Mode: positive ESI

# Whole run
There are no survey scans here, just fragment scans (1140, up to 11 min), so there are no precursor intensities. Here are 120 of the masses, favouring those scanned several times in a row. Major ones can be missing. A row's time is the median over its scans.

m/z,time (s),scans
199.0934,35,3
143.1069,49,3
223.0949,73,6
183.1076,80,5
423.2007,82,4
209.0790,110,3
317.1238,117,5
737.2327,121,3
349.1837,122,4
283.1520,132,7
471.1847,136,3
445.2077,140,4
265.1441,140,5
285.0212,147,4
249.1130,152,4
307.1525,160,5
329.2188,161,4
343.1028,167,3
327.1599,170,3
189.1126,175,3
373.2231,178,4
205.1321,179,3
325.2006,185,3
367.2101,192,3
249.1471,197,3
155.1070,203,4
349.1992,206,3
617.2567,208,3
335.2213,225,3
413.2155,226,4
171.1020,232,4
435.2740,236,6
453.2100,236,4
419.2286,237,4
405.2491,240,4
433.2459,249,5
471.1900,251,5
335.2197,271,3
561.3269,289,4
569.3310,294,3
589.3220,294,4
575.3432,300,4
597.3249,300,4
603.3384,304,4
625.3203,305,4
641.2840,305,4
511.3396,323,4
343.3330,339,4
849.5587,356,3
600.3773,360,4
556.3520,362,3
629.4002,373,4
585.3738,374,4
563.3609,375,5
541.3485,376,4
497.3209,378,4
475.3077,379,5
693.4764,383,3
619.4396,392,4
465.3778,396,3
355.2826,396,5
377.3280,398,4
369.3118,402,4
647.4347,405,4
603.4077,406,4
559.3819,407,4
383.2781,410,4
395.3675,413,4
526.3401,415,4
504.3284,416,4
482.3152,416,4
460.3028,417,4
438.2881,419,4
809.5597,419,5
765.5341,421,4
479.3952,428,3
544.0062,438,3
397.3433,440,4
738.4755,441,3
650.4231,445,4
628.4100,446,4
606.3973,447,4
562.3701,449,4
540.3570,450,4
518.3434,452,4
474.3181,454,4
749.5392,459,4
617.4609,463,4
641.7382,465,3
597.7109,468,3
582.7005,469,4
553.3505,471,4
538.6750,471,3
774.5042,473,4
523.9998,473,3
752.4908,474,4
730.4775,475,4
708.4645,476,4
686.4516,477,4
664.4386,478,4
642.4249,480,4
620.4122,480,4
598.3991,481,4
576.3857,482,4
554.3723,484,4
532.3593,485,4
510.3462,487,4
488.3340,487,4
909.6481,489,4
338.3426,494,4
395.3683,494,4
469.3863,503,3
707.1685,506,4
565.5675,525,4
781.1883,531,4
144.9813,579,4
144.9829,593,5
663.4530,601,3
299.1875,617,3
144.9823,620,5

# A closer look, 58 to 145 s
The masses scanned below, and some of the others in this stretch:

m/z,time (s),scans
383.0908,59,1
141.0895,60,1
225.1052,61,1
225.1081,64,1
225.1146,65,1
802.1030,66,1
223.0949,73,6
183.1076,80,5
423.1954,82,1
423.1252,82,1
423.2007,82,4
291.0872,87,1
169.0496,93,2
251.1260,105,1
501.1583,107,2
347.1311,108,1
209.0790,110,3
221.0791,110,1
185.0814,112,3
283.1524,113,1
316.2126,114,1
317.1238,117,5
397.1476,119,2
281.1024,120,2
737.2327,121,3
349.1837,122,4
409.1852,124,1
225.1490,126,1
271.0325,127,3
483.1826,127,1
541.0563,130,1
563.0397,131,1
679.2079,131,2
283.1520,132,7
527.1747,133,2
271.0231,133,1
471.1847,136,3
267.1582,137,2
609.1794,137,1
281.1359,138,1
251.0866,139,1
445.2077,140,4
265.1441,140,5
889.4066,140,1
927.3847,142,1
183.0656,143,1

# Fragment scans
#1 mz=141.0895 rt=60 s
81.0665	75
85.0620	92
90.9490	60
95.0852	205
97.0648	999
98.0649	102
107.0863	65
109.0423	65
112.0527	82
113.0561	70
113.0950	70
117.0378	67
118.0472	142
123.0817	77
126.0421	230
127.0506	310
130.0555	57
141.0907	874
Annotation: By mass alone: 97.0648 C6H9O+, 95.0852 C7H11+.

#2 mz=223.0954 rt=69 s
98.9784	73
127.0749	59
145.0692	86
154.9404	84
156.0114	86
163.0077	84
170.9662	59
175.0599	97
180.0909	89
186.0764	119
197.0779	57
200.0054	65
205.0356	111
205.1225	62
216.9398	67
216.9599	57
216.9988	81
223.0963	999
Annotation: Tentative composition C12H15O4+. This scan alone may not settle the call.

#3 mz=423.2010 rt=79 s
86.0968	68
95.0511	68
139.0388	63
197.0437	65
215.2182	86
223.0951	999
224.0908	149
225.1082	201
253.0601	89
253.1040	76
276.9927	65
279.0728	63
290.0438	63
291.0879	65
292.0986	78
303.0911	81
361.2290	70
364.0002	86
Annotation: Tentative composition C22H31O8+.
Peak formulas, by exact mass:
- 223.0951 = C12H15O4+
- 197.0437 = C9H9O5+
- 139.0388 = C7H7O3+

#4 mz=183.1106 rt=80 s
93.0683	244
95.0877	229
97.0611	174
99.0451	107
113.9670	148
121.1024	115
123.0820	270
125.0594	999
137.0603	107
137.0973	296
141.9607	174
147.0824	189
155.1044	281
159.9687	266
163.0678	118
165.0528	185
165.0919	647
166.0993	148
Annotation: By mass alone: 125.0594 C7H9O2+.

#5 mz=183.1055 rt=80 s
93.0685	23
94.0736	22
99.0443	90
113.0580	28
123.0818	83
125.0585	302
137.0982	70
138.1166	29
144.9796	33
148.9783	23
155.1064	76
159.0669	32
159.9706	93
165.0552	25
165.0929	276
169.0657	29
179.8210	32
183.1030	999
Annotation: Unknown.

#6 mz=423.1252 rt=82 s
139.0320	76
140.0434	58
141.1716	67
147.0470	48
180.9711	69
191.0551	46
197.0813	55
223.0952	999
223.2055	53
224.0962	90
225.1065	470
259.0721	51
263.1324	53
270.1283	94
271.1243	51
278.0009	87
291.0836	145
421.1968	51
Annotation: Tentative composition C18H24NaO10+. This scan alone may not settle the call.
Peak formulas, by exact mass:
- 291.0836 = C13H16NaO6+ loss of C5H8O4
- 223.0952 = C12H15O4+
- 197.0813 = C10H13O4+
- 191.0551 = C7H11O6+

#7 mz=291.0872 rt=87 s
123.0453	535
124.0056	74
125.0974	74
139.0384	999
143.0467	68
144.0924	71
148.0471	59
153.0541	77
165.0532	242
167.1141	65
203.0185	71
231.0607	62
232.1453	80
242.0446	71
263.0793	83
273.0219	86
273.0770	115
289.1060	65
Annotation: [M+H]+ of C15H14O6; a weak lead is epicatechin, Oc1cc(O)c2c(c1)OC(c1ccc(O)c(O)c1)C(O)C2 or something close to it. This scan alone may not settle the call.
Structure candidates for C15H14O6 [M+H]+, most likely first:
- epicatechin, Oc1cc(O)c2c(c1)OC(c1ccc(O)c(O)c1)C(O)C2, p=0.32
- 3`,4,4`,5,7-Pentahydroxyflavan, Oc1cc(O)c2c(c1)OC(c1ccc(O)c(O)c1)CC2O, p=0.03
- none of these, p=0.65
Peak formulas, by exact mass:
- 153.0541 = C8H9O3+ loss of C7H6O3
- 139.0384 = C7H7O3+ loss of C8H8O3

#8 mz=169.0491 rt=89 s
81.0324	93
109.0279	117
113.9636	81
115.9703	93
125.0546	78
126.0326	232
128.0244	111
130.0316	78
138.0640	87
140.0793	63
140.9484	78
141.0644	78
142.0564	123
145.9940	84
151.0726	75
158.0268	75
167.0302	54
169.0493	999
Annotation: The ion is C8H9O4+. This scan alone may not settle the call.

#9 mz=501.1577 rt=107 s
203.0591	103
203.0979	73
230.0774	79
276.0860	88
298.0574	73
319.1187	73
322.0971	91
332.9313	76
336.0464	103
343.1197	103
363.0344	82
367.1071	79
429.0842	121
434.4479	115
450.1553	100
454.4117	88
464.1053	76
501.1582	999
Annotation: Tentative composition C20H30NaO13+. This scan alone may not settle the call.

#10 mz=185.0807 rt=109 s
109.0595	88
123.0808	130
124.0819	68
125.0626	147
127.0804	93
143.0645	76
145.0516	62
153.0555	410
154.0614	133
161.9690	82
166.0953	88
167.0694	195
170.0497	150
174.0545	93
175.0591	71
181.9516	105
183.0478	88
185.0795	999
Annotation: Likely formula C9H12O4 ([M+H]+, ion C9H13O4+).

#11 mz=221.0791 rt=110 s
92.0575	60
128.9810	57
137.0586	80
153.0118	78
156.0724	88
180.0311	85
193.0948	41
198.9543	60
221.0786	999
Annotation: Tentative composition C10H14NaO4+. This scan alone may not settle the call.

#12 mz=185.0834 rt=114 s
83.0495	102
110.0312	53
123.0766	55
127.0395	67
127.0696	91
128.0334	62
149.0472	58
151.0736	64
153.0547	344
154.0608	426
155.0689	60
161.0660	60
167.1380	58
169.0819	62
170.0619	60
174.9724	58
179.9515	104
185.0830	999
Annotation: No confident match or formula.

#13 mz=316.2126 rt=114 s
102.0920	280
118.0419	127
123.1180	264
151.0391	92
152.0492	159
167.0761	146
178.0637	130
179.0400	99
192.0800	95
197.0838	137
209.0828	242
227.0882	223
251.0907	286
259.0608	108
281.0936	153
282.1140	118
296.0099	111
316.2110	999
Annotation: Tentative composition C16H30NO5+. This scan alone may not settle the call.

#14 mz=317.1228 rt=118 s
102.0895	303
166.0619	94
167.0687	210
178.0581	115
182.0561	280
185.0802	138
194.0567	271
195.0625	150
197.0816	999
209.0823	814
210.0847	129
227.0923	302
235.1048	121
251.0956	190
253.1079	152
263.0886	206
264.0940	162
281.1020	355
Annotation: The ion is C14H21O8+. This scan alone may not settle the call.

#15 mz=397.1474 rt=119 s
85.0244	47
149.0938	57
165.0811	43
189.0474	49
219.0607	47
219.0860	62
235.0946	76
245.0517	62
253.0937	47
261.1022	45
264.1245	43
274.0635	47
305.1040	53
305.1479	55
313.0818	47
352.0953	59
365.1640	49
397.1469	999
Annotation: Tentative composition C17H26NaO9+. This scan alone may not settle the call.

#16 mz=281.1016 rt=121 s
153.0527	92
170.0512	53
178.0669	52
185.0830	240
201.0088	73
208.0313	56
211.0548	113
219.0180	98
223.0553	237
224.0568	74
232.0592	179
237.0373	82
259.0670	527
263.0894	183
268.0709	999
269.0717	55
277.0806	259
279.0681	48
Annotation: The ion is C14H17O6+. This scan alone may not settle the call. Much of the strong signal is not assigned to this ion.

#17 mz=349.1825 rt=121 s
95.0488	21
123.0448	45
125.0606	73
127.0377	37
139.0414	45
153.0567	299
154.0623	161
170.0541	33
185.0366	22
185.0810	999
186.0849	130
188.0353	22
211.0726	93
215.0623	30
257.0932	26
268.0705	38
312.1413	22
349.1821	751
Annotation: Likely heptaethylene glycol, OCCOCCOCCOCCOCCOCCOCCO or a close isomer (C14H30O8, [M+Na]+). Another ion of the same compound would help confirm this.
Peak formulas, by exact mass:
- 349.1821 = C14H30NaO8+ precursor
- 185.0810 = C9H13O4+
- 154.0623 = C8H10O3+•
- 123.0448 = C7H7O2+

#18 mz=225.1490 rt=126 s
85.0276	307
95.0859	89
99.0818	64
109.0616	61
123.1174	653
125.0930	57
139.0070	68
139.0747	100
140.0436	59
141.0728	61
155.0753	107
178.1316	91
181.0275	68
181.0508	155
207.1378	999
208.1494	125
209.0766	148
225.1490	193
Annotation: Likely formula C13H20O3 ([M+H]+, ion C13H21O3+). This scan alone may not settle the call.
Peak formulas, by exact mass:
- 225.1490 = C13H21O3+ precursor
- 207.1378 = C13H19O2+ loss of H2O
- 139.0747 = C8H11O2+ loss of C5H10O
- 123.1174 = C9H15+ loss of C4H6O3
- 95.0859 = C7H11+ loss of C6H10O3
- 85.0276 = C4H5O2+ loss of C9H16O

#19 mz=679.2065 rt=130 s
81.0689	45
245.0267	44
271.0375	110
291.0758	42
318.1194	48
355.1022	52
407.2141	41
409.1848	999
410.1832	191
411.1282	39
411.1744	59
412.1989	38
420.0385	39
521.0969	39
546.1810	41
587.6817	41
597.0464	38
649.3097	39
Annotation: Candidate ion formulas, none certain: C22H40N4O18P+, score 0.13.

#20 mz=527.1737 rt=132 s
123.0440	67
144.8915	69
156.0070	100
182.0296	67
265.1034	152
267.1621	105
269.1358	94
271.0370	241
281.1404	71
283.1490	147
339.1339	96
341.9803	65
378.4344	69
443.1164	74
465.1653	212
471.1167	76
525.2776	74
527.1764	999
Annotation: By mass alone: 123.0440 C7H7O2+. Candidate ion formulas, none certain: C27H26F3N4O2S+, score 0.15.

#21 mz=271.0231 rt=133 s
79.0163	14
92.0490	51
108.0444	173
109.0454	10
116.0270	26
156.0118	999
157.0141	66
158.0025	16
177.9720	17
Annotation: By mass alone: 108.0444 C6H6NO+, 92.0490 C6H6N+. Candidate ion formulas, none certain: C12H7ClF3N2+, score 0.16.

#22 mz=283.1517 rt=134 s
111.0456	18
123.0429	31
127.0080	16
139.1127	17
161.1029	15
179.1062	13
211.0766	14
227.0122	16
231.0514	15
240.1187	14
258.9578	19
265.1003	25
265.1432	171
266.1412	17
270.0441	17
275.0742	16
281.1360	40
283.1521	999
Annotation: Tentative composition C13H24NaO5+. This scan alone may not settle the call.

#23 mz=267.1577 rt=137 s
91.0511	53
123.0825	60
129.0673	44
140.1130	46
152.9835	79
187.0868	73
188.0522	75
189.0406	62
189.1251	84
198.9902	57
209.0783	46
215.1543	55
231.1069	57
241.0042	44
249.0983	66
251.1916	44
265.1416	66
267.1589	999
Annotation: Tentative composition C15H23O4+. This scan alone may not settle the call.

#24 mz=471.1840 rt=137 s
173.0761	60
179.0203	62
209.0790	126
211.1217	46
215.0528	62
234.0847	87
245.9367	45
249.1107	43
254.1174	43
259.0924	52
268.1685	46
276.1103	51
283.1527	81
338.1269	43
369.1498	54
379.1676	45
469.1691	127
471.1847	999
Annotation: Tentative composition C20H32NaO11+. Another ion of the same compound would help confirm this.

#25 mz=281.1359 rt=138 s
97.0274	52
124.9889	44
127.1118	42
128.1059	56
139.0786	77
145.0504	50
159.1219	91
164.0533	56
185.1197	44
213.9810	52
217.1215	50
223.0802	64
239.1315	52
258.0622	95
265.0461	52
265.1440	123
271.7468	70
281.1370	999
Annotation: Tentative composition C13H22NaO5+. Another ion of the same compound would help confirm this.

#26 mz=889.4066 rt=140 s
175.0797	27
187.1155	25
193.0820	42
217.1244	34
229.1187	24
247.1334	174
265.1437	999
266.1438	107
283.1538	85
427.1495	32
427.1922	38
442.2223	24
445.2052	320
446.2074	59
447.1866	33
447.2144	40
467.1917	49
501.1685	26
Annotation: Tentative composition C42H65O20+.
Peak formulas, by exact mass:
- 467.1917 = C23H31O10+
- 447.2144 = C28H31O5+
- 445.2052 = C21H33O10+
- 283.1538 = C15H23O5+
- 265.1437 = C15H21O4+
- 247.1334 = C15H19O3+

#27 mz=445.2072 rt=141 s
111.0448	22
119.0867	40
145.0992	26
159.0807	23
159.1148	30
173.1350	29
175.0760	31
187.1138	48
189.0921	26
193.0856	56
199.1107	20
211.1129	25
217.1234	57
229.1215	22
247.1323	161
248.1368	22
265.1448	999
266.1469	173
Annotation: The ion is C21H33O10+. This scan alone may not settle the call.

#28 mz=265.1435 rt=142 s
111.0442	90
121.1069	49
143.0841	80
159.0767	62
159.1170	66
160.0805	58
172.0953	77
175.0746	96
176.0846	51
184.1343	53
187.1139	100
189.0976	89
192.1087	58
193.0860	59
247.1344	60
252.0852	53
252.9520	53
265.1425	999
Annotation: The ion is C15H21O4+.

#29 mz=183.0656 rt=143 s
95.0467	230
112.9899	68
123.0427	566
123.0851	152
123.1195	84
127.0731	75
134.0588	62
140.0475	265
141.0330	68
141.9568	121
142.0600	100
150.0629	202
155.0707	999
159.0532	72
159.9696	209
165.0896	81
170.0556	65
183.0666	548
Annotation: Neutral losses: CO to 155.0707. By mass alone: 155.0707 C8H11O3+.

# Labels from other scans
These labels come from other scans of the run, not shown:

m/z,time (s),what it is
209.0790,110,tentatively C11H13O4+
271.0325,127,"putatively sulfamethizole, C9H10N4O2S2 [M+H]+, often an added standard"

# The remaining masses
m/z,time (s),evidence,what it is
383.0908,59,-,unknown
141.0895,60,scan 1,unknown
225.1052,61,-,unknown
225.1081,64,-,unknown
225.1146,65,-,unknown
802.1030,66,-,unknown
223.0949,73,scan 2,tentatively C12H15O4+
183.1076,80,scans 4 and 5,unknown
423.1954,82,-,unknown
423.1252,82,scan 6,tentatively C18H24NaO10+
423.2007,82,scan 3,tentatively C22H31O8+
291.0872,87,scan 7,"tentatively epicatechin or an isomer, C15H14O6 [M+H]+"
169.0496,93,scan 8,probably C8H9O4+
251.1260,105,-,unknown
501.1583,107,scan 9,tentatively C20H30NaO13+
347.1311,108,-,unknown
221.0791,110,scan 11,tentatively C10H14NaO4+
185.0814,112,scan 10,probably C9H12O4 [M+H]+
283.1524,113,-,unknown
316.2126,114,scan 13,tentatively C16H30NO5+
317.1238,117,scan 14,probably C14H21O8+
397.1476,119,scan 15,tentatively C17H26NaO9+
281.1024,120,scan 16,probably C14H17O6+ (the spectrum may be mixed)
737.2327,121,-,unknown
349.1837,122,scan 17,"likely heptaethylene glycol or an isomer, C14H30O8 [M+Na]+, usually a lab contaminant"
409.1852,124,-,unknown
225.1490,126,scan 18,probably C13H20O3 [M+H]+
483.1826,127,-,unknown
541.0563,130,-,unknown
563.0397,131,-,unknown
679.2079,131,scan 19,unknown
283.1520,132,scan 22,tentatively C13H24NaO5+
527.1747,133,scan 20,unknown
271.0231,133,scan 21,unknown
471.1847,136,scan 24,tentatively C20H32NaO11+
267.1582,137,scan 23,tentatively C15H23O4+
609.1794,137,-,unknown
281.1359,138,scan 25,tentatively C13H22NaO5+
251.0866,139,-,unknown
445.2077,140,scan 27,probably C21H33O10+
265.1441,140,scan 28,probably C15H21O4+
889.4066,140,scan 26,tentatively C42H65O20+
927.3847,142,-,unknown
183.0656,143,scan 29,unknown